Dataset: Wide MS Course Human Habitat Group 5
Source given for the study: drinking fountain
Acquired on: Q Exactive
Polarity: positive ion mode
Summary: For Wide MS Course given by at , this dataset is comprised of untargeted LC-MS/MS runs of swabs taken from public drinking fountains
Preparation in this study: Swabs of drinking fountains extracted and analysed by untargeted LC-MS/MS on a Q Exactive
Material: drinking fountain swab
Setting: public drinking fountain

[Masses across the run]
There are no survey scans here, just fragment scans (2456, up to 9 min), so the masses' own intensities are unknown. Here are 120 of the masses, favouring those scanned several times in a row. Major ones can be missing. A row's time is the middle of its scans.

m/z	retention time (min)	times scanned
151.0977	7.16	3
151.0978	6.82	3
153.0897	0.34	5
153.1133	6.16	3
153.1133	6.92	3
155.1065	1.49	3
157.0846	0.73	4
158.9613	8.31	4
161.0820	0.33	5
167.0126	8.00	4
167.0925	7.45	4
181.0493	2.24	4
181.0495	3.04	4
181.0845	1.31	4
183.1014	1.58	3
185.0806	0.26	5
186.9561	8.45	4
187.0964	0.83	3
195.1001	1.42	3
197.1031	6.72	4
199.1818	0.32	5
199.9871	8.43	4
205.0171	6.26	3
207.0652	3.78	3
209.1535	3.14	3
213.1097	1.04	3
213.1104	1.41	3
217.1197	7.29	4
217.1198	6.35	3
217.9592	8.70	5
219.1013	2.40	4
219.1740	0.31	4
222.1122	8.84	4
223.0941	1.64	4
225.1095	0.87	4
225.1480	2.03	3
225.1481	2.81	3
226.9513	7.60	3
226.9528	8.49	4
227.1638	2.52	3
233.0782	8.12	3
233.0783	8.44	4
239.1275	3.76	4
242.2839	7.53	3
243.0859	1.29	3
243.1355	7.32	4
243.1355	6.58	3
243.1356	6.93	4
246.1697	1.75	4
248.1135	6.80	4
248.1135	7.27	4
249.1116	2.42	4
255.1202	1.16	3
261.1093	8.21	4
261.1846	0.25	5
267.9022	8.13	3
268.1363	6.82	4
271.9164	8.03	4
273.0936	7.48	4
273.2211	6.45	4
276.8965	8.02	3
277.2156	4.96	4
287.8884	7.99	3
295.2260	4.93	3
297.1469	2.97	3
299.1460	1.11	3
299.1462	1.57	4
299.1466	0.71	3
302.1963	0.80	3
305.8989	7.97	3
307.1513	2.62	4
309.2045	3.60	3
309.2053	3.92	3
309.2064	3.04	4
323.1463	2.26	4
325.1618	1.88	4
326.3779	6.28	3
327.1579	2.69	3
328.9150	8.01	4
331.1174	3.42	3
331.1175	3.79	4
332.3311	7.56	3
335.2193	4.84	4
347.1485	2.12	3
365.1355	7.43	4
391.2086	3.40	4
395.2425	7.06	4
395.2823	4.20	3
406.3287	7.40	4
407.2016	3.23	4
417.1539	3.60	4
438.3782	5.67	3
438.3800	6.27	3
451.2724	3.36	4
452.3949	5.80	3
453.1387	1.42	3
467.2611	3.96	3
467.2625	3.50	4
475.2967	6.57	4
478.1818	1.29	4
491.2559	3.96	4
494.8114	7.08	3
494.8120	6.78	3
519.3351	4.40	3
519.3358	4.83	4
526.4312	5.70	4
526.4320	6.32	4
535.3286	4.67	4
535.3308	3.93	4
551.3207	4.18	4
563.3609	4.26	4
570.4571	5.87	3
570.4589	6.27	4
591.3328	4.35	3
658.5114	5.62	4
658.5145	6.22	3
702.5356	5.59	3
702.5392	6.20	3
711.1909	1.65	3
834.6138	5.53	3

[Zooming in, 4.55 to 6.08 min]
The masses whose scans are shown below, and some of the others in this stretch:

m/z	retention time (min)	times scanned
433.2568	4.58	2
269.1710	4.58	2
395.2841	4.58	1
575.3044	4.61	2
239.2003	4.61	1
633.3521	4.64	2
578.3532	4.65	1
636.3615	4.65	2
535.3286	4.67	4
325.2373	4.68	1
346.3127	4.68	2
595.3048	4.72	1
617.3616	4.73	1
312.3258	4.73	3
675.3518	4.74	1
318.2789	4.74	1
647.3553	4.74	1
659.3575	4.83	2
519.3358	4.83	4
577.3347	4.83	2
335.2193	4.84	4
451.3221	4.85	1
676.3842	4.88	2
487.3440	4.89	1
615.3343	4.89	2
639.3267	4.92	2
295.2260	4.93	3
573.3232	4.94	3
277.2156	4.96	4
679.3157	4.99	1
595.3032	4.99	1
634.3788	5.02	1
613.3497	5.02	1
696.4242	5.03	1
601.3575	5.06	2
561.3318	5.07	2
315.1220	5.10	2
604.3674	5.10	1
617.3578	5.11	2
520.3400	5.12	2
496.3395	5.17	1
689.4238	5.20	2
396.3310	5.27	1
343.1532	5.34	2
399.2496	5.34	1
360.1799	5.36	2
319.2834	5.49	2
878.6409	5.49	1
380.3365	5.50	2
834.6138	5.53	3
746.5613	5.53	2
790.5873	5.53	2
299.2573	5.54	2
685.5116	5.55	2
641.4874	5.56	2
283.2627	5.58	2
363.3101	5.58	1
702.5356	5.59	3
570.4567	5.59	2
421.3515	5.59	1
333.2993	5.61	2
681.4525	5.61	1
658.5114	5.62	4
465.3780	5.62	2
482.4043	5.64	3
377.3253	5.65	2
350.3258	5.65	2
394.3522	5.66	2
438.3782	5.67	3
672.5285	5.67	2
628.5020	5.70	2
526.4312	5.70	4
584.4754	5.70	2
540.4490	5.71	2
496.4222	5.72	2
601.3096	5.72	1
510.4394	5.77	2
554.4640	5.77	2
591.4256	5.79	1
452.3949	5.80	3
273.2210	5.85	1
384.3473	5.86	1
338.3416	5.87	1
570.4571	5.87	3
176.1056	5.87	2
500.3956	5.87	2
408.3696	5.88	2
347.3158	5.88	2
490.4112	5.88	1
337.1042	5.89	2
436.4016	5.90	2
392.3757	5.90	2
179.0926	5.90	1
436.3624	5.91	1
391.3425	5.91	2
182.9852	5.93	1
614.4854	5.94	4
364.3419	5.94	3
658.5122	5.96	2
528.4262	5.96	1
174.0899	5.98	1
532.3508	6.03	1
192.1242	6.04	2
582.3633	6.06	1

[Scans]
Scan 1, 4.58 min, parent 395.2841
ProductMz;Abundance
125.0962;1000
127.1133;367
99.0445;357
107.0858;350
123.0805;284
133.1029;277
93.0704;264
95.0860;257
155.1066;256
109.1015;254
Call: By mass alone: 155.1066 C9H15O2+, 109.1015 C8H13+, 107.0858 C8H11+, 99.0445 C5H7O2+, 95.0860 C7H11+, 93.0704 C7H9+.

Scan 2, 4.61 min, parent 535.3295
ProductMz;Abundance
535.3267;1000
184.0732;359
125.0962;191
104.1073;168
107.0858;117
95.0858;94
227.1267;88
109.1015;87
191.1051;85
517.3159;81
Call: By mass alone: 109.1015 C8H13+, 107.0858 C8H11+, 104.1073 C5H14NO+, 95.0858 C7H11+. Possible markers: 104.1073 (choline).

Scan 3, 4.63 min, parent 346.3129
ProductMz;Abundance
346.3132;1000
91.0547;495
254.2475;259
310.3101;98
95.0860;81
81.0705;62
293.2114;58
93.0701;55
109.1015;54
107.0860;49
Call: By mass alone: 109.1015 C8H13+, 107.0860 C8H11+, 95.0860 C7H11+, 93.0701 C7H9+, 91.0547 C7H7+, 81.0705 C6H9+. Possible markers: 91.0547 (benzyl or tropylium).

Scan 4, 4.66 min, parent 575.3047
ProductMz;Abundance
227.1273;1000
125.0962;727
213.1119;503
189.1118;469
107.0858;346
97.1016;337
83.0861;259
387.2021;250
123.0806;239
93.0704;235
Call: Tentative composition C28H47O12+.
Peak formulas, by exact mass: 83.0861 = C6H11+; 93.0704 = C7H9+; 97.1016 = C7H13+; 107.0858 = C8H11+; 189.1118 = C9H17O4+; 213.1119 = C11H17O4+; 227.1273 = C12H19O4+; 387.2021 = C19H31O8+

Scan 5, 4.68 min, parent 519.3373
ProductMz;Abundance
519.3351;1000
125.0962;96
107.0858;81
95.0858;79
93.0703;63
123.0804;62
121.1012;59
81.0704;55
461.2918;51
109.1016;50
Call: By mass alone: 109.1016 C8H13+, 107.0858 C8H11+, 95.0858 C7H11+, 93.0703 C7H9+, 81.0704 C6H9+.

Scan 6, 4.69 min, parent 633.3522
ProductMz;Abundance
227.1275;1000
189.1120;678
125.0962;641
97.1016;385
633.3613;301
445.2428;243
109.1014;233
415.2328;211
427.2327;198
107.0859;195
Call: By mass alone: 109.1014 C8H13+, 107.0859 C8H11+, 97.1016 C7H13+.

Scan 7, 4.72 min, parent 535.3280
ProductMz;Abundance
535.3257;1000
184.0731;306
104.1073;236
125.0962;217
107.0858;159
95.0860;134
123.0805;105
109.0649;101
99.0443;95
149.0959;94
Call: By mass alone: 149.0959 C10H13O+, 109.0649 C7H9O+, 107.0858 C8H11+, 104.1073 C5H14NO+, 99.0443 C5H7O2+, 95.0860 C7H11+. Possible markers: 104.1073 (choline). Candidate ion formulas, none certain: C31H43N4O4+ 0.17.

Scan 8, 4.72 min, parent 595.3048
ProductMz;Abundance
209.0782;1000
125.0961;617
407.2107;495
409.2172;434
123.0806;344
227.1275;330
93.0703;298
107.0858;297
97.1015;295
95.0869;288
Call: By mass alone: 107.0858 C8H11+, 97.1015 C7H13+, 93.0703 C7H9+.

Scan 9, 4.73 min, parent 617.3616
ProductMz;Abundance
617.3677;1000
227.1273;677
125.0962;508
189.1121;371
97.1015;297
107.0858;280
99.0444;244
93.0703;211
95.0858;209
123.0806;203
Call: By mass alone: 107.0858 C8H11+, 99.0444 C5H7O2+, 97.1015 C7H13+, 95.0858 C7H11+, 93.0703 C7H9+. Candidate ion formulas, none certain: C42H49O4+ 0.34.

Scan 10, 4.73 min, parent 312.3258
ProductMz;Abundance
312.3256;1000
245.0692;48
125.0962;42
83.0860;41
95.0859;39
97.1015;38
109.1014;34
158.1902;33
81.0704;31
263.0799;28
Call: Tentative composition C20H42NO+. A better scan would help confirm this. Estimated probability 0.87.
Peak formulas, by exact mass: 81.0704 = C6H9+; 83.0860 = C6H11+; 95.0859 = C7H11+; 97.1015 = C7H13+; 109.1014 = C8H13+; 158.1902 = C10H24N+; 312.3256 = C20H42NO+ precursor

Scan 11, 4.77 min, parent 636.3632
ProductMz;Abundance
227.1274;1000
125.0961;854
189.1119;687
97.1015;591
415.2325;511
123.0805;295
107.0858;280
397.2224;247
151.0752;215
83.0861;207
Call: By mass alone: 107.0858 C8H11+, 97.1015 C7H13+, 83.0861 C6H11+. Candidate ion formulas, none certain: C34H51N3NaO7+ 0.15.

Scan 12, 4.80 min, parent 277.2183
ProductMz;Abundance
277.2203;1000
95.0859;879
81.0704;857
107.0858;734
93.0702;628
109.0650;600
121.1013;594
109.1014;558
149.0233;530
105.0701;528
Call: By mass alone: 109.1014 C8H13+, 109.0650 C7H9O+, 107.0858 C8H11+, 105.0701 C8H9+, 95.0859 C7H11+, 93.0702 C7H9+, 81.0704 C6H9+.

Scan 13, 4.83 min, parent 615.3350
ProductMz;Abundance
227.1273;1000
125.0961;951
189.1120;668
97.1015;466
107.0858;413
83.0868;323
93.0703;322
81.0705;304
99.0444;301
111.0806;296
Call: Tentative composition C29H52NaO12+. This ion alone may not settle the call. Estimated probability 0.76.
Peak formulas, by exact mass: 81.0705 = C6H9+; 93.0703 = C7H9+; 97.1015 = C7H13+; 99.0444 = C5H7O2+; 107.0858 = C8H11+; 111.0806 = C7H11O+; 189.1120 = C9H17O4+; 227.1273 = C12H19O4+

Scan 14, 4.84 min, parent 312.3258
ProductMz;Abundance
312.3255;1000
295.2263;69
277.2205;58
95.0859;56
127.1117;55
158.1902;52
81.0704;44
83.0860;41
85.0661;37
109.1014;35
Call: Composition C20H42NO+; not identified further. A better scan would help confirm this. Estimated probability 0.91.
Peak formulas, by exact mass: 81.0704 = C6H9+; 83.0860 = C6H11+; 95.0859 = C7H11+; 109.1014 = C8H13+; 127.1117 = C8H15O+; 158.1902 = C10H24N+; 312.3255 = C20H42NO+ precursor

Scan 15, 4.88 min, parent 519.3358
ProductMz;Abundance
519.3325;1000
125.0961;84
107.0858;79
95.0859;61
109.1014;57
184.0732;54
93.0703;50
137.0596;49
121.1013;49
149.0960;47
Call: By mass alone: 149.0960 C10H13O+, 109.1014 C8H13+, 107.0858 C8H11+, 95.0859 C7H11+, 93.0703 C7H9+. Candidate ion formulas, none certain: C27H51O7S+ 0.13.

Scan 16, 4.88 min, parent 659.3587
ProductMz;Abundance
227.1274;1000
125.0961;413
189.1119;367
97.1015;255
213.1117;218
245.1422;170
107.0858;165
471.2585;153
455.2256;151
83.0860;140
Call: By mass alone: 107.0858 C8H11+, 97.1015 C7H13+, 83.0860 C6H11+.

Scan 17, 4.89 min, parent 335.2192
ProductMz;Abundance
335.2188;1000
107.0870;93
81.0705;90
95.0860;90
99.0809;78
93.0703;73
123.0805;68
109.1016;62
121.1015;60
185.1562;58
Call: Tentative composition C18H32NaO4+. A better scan would help confirm this. Estimated probability 0.85.
Peak formulas, by exact mass: 81.0705 = C6H9+; 93.0703 = C7H9+; 95.0860 = C7H11+; 99.0809 = C6H11O+; 109.1016 = C8H13+; 335.2188 = C18H32NaO4+ precursor

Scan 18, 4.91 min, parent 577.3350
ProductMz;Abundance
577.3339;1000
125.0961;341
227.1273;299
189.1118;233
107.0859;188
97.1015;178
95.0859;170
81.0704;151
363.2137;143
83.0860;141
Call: Tentative composition C30H50NaO9+. This ion alone may not settle the call. Estimated probability 0.63.
Peak formulas, by exact mass: 81.0704 = C6H9+; 83.0860 = C6H11+; 95.0859 = C7H11+; 97.1015 = C7H13+; 107.0859 = C8H11+; 189.1118 = C9H17O4+; 227.1273 = C12H19O4+; 363.2137 = C19H32NaO5+; 577.3339 = C30H50NaO9+ precursor

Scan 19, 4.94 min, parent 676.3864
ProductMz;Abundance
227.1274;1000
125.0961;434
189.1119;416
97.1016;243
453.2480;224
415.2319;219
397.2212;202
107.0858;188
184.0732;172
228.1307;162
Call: By mass alone: 107.0858 C8H11+, 97.1016 C7H13+.

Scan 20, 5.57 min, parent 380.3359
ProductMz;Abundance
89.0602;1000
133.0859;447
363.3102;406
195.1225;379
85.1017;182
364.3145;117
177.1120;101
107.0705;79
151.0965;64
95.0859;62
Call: Likely 3,6,9,12-Tetraoxatetracosan-1-ol, CCCCCCCCCCCCOCCOCCOCCOCCO or a close isomer (C20H42O5, [M+NH4]+). Estimated probability 0.80. Class: Organooxygen compounds.
Peak formulas, by exact mass: 85.1017 = C6H13+; 95.0859 = C7H11+; 107.0705 = C4H11O3+; 151.0965 = C6H15O4+; 195.1225 = C8H19O5+; 363.3102 = C20H43O5+

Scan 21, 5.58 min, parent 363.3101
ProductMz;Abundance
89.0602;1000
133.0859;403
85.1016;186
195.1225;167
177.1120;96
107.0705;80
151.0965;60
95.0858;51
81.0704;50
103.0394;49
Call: Comes out with scan 20, and together they fit one molecule, C20H42O5, as [M+NH4]+ there and [M+H]+ here. So this ion is probably C20H43O5+.
Peak formulas, by exact mass: 81.0704 = C6H9+; 85.1016 = C6H13+; 95.0858 = C7H11+; 103.0394 = C4H7O3+; 107.0705 = C4H11O3+; 151.0965 = C6H15O4+; 195.1225 = C8H19O5+

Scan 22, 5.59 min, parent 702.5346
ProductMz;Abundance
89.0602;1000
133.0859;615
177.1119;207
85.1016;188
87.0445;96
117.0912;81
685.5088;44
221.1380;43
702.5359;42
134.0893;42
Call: Likely formula C35H72O12 ([M+NH4]+, ion C35H76NO12+). Estimated probability 0.92. Class: Organooxygen compounds.
Peak formulas, by exact mass: 85.1016 = C6H13+; 87.0445 = C4H7O2+; 89.0602 = C4H9O2+; 117.0912 = C6H13O2+; 133.0859 = C6H13O3+; 177.1119 = C8H17O4+; 221.1380 = C10H21O5+; 685.5088 = C35H73O12+; 702.5359 = C35H76NO12+ precursor

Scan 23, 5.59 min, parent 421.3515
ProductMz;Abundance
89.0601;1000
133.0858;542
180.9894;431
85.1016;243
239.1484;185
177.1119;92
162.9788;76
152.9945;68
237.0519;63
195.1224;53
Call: Likely formula C23H48O6 ([M+H]+, ion C23H49O6+). Estimated probability 0.99. Class: Organooxygen compounds.
Peak formulas, by exact mass: 85.1016 = C6H13+; 195.1224 = C8H19O5+; 239.1484 = C10H23O6+

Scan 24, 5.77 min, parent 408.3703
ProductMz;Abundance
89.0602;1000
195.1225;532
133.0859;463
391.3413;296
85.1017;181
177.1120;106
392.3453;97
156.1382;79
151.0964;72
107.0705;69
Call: [M+NH4]+ of C22H46O5; a weak lead is 2-[2-[2-(2-tetradecoxyethoxy)ethoxy]ethoxy]ethanol, CCCCCCCCCCCCCCOCCOCCOCCOCCO or something close to it. Estimated probability 0.69. Class: Organooxygen compounds.
Peak formulas, by exact mass: 85.1017 = C6H13+; 107.0705 = C4H11O3+; 151.0964 = C6H15O4+; 156.1382 = C9H18NO+; 195.1225 = C8H19O5+; 391.3413 = C22H47O5+

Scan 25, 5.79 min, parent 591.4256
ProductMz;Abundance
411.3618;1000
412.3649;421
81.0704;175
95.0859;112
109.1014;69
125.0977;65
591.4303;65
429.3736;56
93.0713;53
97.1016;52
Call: Composition C35H59O7+; not identified further. Estimated probability 0.93. Class: Steroids and steroid derivatives.
Peak formulas, by exact mass: 81.0704 = C6H9+; 95.0859 = C7H11+; 97.1016 = C7H13+; 109.1014 = C8H13+; 411.3618 = C29H47O+; 429.3736 = C29H49O2+; 591.4303 = C35H59O7+ precursor

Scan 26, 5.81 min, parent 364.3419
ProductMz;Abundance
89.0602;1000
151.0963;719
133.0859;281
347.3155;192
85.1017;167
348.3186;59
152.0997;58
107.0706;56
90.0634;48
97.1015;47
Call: [M+NH4]+ of C20H42O4; a weak lead is 2-[2-(2-tetradecoxyethoxy)ethoxy]ethanol, CCCCCCCCCCCCCCOCCOCCOCCO or something close to it. Estimated probability 0.60. Class: Organooxygen compounds.
Peak formulas, by exact mass: 85.1017 = C6H13+; 97.1015 = C7H13+; 107.0706 = C4H11O3+; 151.0963 = C6H15O4+; 347.3155 = C20H43O4+

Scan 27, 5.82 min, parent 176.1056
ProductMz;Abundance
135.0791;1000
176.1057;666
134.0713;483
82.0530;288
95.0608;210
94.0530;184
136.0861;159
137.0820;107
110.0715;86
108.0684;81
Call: By mass alone: 137.0820 C6H9N4+, 134.0713 C7H8N3+.

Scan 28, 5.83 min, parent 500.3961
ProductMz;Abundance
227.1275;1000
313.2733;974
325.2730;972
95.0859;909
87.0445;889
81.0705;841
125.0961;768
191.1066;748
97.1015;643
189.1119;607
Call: Tentative composition C28H54NO6+. A better scan would help confirm this. Estimated probability 0.75.
Peak formulas, by exact mass: 81.0705 = C6H9+; 87.0445 = C4H7O2+; 95.0859 = C7H11+; 97.1015 = C7H13+; 189.1119 = C9H17O4+; 191.1066 = C12H15O2+; 227.1275 = C12H19O4+; 313.2733 = C19H37O3+; 325.2730 = C20H37O3+

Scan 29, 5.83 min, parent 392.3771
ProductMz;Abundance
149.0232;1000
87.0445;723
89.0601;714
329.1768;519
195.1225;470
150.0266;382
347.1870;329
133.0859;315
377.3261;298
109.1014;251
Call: By mass alone: 133.0859 C6H13O3+, 109.1014 C8H13+, 89.0601 C4H9O2+, 87.0445 C4H7O2+. Possible markers: 133.0859 (polyethylene glycol unit), 89.0601 (polyethylene glycol unit).

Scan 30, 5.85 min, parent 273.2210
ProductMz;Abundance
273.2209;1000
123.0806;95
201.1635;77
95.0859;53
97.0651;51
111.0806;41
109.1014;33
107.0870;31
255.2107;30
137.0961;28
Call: Likely formula C19H28O ([M+H]+, ion C19H29O+). Estimated probability 0.91.
Peak formulas, by exact mass: 95.0859 = C7H11+; 97.0651 = C6H9O+; 109.1014 = C8H13+; 111.0806 = C7H11O+; 137.0961 = C9H13O+; 201.1635 = C15H21+; 255.2107 = C19H27+; 273.2209 = C19H29O+ precursor

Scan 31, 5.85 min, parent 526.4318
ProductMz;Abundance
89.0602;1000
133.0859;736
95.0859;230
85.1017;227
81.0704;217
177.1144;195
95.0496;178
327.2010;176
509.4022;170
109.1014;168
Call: Likely formula C27H56O8 ([M+NH4]+, ion C27H60NO8+). Estimated probability 0.89. Class: Organooxygen compounds.
Possible structures for C27H56O8 [M+NH4]+ (probability): CCCCCCCCCCCCCOCCOCCOCCOCCOCCOCCOCCO, p=0.23; CC(C)CCCCCCCCCCOCCOCCOCCOCCOCCOCCOCCO, p=0.08; none of these, p=0.69
Peak formulas, by exact mass: 81.0704 = C6H9+; 85.1017 = C6H13+; 95.0496 = C6H7O+; 95.0859 = C7H11+; 109.1014 = C8H13+; 327.2010 = C14H31O8+

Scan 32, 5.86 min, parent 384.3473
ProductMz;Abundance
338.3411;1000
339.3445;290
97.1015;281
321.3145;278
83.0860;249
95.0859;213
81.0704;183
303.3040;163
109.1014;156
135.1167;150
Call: Likely formula C23H45NO3 ([M+H]+, ion C23H46NO3+). Estimated probability 0.95.
Possible structures for C23H45NO3 [M+H]+ (probability): 23-amino-23-oxotricosanoic acid, NC(=O)CCCCCCCCCCCCCCCCCCCCCC(=O)O, p=0.07; 2-amino-8-oxotricosanoic acid, CCCCCCCCCCCCCCCC(=O)CCCCCC(N)C(=O)O, p=0.05; none of these, p=0.88
Peak formulas, by exact mass: 81.0704 = C6H9+; 83.0860 = C6H11+; 95.0859 = C7H11+; 97.1015 = C7H13+; 109.1014 = C8H13+; 135.1167 = C10H15+; 303.3040 = C22H39+; 321.3145 = C22H41O+; 338.3411 = C22H44NO+

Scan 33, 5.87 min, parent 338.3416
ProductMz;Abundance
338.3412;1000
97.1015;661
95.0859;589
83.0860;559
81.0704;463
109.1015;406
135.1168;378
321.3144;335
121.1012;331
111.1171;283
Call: Composition C22H44NO+; not identified further. Estimated probability 1.00. Class: Fatty Acyls.
Peak formulas, by exact mass: 81.0704 = C6H9+; 83.0860 = C6H11+; 95.0859 = C7H11+; 97.1015 = C7H13+; 109.1015 = C8H13+; 111.1171 = C8H15+; 135.1168 = C10H15+; 321.3144 = C22H41O+; 338.3412 = C22H44NO+ precursor

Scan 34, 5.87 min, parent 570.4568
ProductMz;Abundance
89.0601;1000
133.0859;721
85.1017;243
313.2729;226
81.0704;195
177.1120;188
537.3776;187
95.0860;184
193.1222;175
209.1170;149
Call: Tentative composition C29H64NO9+. Estimated probability 0.58.
Peak formulas, by exact mass: 81.0704 = C6H9+; 85.1017 = C6H13+; 89.0601 = C4H9O2+; 95.0860 = C7H11+; 133.0859 = C6H13O3+; 177.1120 = C8H17O4+; 193.1222 = C12H17O2+; 209.1170 = C12H17O3+; 313.2729 = C19H37O3+

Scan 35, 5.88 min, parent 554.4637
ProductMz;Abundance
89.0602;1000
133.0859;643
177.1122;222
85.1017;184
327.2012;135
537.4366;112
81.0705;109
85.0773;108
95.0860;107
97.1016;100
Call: Likely formula C29H60O8 ([M+NH4]+, ion C29H64NO8+). Estimated probability 0.93. Class: Organooxygen compounds.
Possible structures for C29H60O8 [M+NH4]+ (probability): CCCCCCCCCCCCCCCOCCOCCOCCOCCOCCOCCOCCO, p=0.48; none of these, p=0.52
Peak formulas, by exact mass: 81.0705 = C6H9+; 85.1017 = C6H13+; 95.0860 = C7H11+; 97.1016 = C7H13+; 327.2012 = C14H31O8+; 537.4366 = C29H61O8+

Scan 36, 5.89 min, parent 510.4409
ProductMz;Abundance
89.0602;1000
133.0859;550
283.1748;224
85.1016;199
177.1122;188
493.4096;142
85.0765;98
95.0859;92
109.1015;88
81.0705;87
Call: By mass alone: 133.0859 C6H13O3+, 109.1015 C8H13+, 95.0859 C7H11+, 89.0602 C4H9O2+, 85.1016 C6H13+, 85.0765 C4H9N2+, 81.0705 C6H9+. Possible markers: 133.0859 (polyethylene glycol unit), 89.0602 (polyethylene glycol unit).

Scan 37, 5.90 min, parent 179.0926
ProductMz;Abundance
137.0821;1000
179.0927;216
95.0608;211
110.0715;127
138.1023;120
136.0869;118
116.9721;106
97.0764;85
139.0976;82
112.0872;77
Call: Likely formula C8H10N4O ([M+H]+, ion C8H11N4O+). Estimated probability 0.84.
Peak formulas, by exact mass: 95.0608 = C5H7N2+; 97.0764 = C5H9N2+; 110.0715 = C5H8N3+; 112.0872 = C5H10N3+; 136.0869 = C7H10N3+; 137.0821 = C6H9N4+; 179.0927 = C8H11N4O+ precursor

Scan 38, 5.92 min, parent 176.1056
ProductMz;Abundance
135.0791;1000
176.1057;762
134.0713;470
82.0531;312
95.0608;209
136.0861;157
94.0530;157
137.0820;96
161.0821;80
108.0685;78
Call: By mass alone: 161.0821 C8H9N4+, 137.0820 C6H9N4+, 134.0713 C7H8N3+.

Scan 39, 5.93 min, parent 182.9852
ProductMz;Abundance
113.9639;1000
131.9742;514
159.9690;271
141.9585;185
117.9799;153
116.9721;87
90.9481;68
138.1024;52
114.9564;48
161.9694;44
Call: Reads as inorganic or metal-containing ion. Estimated probability 0.80.

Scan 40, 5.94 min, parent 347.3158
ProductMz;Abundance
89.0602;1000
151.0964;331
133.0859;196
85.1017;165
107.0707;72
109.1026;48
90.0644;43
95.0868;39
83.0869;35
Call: Comes out with scan 26, and together they fit one molecule, C20H42O4, as [M+NH4]+ there and [M+H]+ here. [M+H]+ of C20H42O4; a weak lead is 2-[2-(2-tetradecoxyethoxy)ethoxy]ethanol, CCCCCCCCCCCCCCOCCOCCOCCO or something close to it. Estimated probability 0.52. Class: Organooxygen compounds.
Possible structures for C20H42O4 [M+H]+ (probability): 2-[2-(2-tetradecoxyethoxy)ethoxy]ethanol, CCCCCCCCCCCCCCOCCOCCOCCO, p=0.42; none of these, p=0.58
Peak formulas, by exact mass: 85.1017 = C6H13+; 107.0707 = C4H11O3+; 151.0964 = C6H15O4+

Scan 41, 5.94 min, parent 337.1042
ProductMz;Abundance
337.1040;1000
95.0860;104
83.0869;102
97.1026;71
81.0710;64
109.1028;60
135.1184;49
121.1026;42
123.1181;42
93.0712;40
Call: Composition C18H18NaO5+; not identified further. This ion alone may not settle the call.

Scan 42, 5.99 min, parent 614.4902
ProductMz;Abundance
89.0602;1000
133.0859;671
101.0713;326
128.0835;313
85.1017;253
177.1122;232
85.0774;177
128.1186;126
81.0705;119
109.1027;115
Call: By mass alone: 133.0859 C6H13O3+, 101.0713 C4H9N2O+, 89.0602 C4H9O2+, 85.1017 C6H13+, 81.0705 C6H9+. Possible markers: 133.0859 (polyethylene glycol unit), 89.0602 (polyethylene glycol unit).

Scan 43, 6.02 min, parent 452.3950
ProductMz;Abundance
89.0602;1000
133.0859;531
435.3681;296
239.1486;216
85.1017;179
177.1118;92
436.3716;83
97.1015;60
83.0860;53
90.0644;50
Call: [M+NH4]+ of C24H50O6; a weak lead is CCCCCCCCCCCCCCOCCOCCOCCOCCOCCO or something close to it. Estimated probability 0.55. Class: Organooxygen compounds.
Peak formulas, by exact mass: 83.0860 = C6H11+; 85.1017 = C6H13+; 97.1015 = C7H13+; 239.1486 = C10H23O6+; 435.3681 = C24H51O6+

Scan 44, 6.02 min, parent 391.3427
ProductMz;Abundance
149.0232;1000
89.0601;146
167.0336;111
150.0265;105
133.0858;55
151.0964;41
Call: This mass peaks at the same time as that of scan 24, and the two masses fit one molecule, C22H46O5, as [M+NH4]+ there and [M+H]+ here. That would make the ion C22H47O5+.

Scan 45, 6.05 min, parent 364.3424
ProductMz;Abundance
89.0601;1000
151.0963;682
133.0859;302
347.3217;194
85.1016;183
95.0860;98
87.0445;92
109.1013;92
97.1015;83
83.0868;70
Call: [M+NH4]+ of C20H42O4; a weak lead is 2-[2-(2-tetradecoxyethoxy)ethoxy]ethanol, CCCCCCCCCCCCCCOCCOCCOCCO or something close to it. Estimated probability 0.58. Class: Organooxygen compounds.
Peak formulas, by exact mass: 85.1016 = C6H13+; 87.0445 = C4H7O2+; 95.0860 = C7H11+; 97.1015 = C7H13+; 109.1013 = C8H13+; 151.0963 = C6H15O4+

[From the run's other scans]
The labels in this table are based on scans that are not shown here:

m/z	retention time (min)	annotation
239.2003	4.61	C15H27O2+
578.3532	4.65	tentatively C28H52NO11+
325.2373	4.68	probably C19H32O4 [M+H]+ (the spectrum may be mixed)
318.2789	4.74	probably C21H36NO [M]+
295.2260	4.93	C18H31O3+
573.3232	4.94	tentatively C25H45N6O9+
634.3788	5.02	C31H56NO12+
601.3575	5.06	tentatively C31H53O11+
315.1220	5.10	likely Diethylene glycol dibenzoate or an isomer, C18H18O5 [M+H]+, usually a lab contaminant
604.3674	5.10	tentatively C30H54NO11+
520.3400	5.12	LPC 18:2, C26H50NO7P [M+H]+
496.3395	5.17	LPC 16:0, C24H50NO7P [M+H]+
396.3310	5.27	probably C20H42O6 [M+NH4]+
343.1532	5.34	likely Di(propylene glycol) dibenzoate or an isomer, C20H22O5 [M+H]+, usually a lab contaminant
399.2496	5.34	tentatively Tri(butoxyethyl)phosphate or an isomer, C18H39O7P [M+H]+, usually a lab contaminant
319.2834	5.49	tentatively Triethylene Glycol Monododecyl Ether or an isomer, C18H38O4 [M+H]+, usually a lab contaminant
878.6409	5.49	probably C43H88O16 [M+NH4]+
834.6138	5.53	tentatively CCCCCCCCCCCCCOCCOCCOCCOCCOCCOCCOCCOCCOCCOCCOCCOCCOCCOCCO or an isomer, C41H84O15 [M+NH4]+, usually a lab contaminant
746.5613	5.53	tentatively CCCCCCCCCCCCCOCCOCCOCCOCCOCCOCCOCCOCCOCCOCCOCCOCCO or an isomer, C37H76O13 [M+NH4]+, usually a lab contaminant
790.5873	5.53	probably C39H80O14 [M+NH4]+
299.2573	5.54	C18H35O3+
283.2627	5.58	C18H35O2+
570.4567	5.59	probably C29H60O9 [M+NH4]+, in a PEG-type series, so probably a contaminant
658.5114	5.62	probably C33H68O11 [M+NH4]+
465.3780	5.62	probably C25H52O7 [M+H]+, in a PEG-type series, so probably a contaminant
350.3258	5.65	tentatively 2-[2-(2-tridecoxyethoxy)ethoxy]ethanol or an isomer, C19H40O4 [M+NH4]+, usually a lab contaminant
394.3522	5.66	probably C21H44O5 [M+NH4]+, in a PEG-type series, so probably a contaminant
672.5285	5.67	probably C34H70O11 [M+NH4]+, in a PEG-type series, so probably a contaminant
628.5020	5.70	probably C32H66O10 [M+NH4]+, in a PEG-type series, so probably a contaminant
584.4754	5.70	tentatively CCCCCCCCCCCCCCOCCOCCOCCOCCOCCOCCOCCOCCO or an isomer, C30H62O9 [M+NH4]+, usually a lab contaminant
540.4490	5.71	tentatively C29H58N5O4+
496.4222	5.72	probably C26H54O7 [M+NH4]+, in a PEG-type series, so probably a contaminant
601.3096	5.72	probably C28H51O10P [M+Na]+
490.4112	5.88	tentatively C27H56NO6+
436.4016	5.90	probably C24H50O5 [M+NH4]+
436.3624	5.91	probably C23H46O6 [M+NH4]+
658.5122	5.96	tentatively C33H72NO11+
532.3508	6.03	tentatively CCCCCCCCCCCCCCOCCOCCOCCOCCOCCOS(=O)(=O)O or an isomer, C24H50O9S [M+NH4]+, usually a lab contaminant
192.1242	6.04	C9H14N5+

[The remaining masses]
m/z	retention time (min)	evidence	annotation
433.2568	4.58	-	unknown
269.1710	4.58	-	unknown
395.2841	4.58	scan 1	unknown
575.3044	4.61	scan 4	tentatively C28H47O12+
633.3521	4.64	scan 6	unknown
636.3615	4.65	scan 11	unknown
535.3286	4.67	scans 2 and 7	unknown
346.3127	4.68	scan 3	unknown
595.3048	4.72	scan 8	unknown
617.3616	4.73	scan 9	unknown
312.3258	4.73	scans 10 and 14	tentatively C20H42NO+
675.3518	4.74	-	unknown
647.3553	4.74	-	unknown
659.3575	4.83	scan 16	unknown
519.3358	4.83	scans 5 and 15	unknown
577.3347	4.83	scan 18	tentatively C30H50NaO9+
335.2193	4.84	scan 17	tentatively C18H32NaO4+
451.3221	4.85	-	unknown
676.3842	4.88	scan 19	unknown
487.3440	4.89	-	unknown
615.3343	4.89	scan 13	tentatively C29H52NaO12+
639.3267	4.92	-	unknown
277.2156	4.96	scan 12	unknown
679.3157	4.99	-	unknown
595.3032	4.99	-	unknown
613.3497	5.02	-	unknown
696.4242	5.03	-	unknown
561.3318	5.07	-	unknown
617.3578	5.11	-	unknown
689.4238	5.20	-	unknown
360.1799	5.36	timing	probably [M+NH4]+ of the molecule that gives 343.1532 (likely Di(propylene glycol) dibenzoate or an isomer), usually a lab contaminant
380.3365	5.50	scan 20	likely 3,6,9,12-Tetraoxatetracosan-1-ol or an isomer, C20H42O5 [M+NH4]+, usually a lab contaminant
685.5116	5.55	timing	probably [M+H]+ of the molecule that gives 702.5356 (C35H72O12)
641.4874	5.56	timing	probably [M+H]+ of the molecule that gives 658.5114 (C33H68O11)
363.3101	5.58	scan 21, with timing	probably [M+H]+ of the molecule that gives 380.3365 (likely 3,6,9,12-Tetraoxatetracosan-1-ol or an isomer), usually a lab contaminant
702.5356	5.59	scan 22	probably C35H72O12 [M+NH4]+
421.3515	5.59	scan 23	probably C23H48O6 [M+H]+, in a PEG-type series, so probably a contaminant
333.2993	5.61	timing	probably [M+H]+ of the molecule that gives 350.3258 (tentatively 2-[2-(2-tridecoxyethoxy)ethoxy]ethanol or an isomer), usually a lab contaminant
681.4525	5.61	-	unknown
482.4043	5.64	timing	probably [M+NH4]+ of the molecule that gives 465.3780 (C25H52O7), in a PEG-type series, so probably a contaminant
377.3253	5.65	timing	probably [M+H]+ of the molecule that gives 394.3522 (C21H44O5), in a PEG-type series, so probably a contaminant
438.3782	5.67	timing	probably [M+NH4]+ of the molecule that gives 421.3515 (C23H48O6), in a PEG-type series, so probably a contaminant
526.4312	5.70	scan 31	probably C27H56O8 [M+NH4]+, in a PEG-type series, so probably a contaminant
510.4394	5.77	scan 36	unknown
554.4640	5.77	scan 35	probably C29H60O8 [M+NH4]+
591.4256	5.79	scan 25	C35H59O7+
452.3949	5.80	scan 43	tentatively CCCCCCCCCCCCCCOCCOCCOCCOCCOCCO or an isomer, C24H50O6 [M+NH4]+, usually a lab contaminant
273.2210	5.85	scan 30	probably C19H28O [M+H]+
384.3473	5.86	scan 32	probably C23H45NO3 [M+H]+
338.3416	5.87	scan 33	C22H44NO+
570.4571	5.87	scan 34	tentatively C29H64NO9+, in a PEG-type series, so probably a contaminant
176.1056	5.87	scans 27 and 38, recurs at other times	unknown (perhaps background, or a peak's tail)
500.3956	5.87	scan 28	tentatively C28H54NO6+
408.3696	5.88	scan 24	tentatively 2-[2-[2-(2-tetradecoxyethoxy)ethoxy]ethoxy]ethanol or an isomer, C22H46O5 [M+NH4]+, usually a lab contaminant
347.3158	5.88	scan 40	tentatively 2-[2-(2-tetradecoxyethoxy)ethoxy]ethanol or an isomer, C20H42O4 [M+H]+, usually a lab contaminant
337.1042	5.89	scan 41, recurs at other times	probably C18H18NaO5+ (perhaps background, or a peak's tail)
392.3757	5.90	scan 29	unknown
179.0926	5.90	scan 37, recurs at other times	probably C8H10N4O [M+H]+ (perhaps background, or a peak's tail)
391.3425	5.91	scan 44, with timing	probably [M+H]+ of the molecule that gives 408.3696 (C22H46O5), usually a lab contaminant
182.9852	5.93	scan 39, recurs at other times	probably an inorganic or metal-containing ion (perhaps background, or a peak's tail)
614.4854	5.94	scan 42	unknown
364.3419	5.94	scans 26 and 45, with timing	probably [M+NH4]+ of the molecule that gives 347.3158 (tentatively 2-[2-(2-tetradecoxyethoxy)ethoxy]ethanol or an isomer), usually a lab contaminant
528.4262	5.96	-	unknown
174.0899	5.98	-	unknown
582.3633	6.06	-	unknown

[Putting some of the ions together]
- At 5.34 min, 2 masses probably come from one molecule, likely Di(propylene glycol) dibenzoate or an isomer (C20H22O5), usually a lab contaminant: 343.1532 [M+H]+ and 360.1799 [M+NH4]+.
- At 5.50 min, 2 masses probably come from one molecule, likely 3,6,9,12-Tetraoxatetracosan-1-ol or an isomer (C20H42O5), usually a lab contaminant: 380.3365 [M+NH4]+ and 363.3101 [M+H]+.
- At 5.59 min, 2 masses probably come from one molecule, C35H72O12: 702.5356 [M+NH4]+ and 685.5116 [M+H]+.
- At 5.59 min, 2 masses probably come from one molecule, C23H48O6, in a PEG-type series, so probably a contaminant: 421.3515 [M+H]+ and 438.3782 [M+NH4]+.
- At 5.62 min, 2 masses probably come from one molecule, C33H68O11: 658.5114 [M+NH4]+ and 641.4874 [M+H]+.
- At 5.62 min, 2 masses probably come from one molecule, C25H52O7, in a PEG-type series, so probably a contaminant: 465.3780 [M+H]+ and 482.4043 [M+NH4]+.
- At 5.65 min, 2 masses probably come from one molecule, tentatively 2-[2-(2-tridecoxyethoxy)ethoxy]ethanol or an isomer (C19H40O4), usually a lab contaminant: 350.3258 [M+NH4]+ and 333.2993 [M+H]+.
- At 5.66 min, 2 masses probably come from one molecule, C21H44O5, in a PEG-type series, so probably a contaminant: 394.3522 [M+NH4]+ and 377.3253 [M+H]+.
- At 5.88 min, 2 masses probably come from one molecule, tentatively 2-[2-[2-(2-tetradecoxyethoxy)ethoxy]ethoxy]ethanol or an isomer (C22H46O5), usually a lab contaminant: 408.3696 [M+NH4]+ and 391.3425 [M+H]+.
- At 5.88 min, 2 masses probably come from one molecule, tentatively 2-[2-(2-tetradecoxyethoxy)ethoxy]ethanol or an isomer (C20H42O4), usually a lab contaminant: 347.3158 [M+H]+ and 364.3419 [M+NH4]+.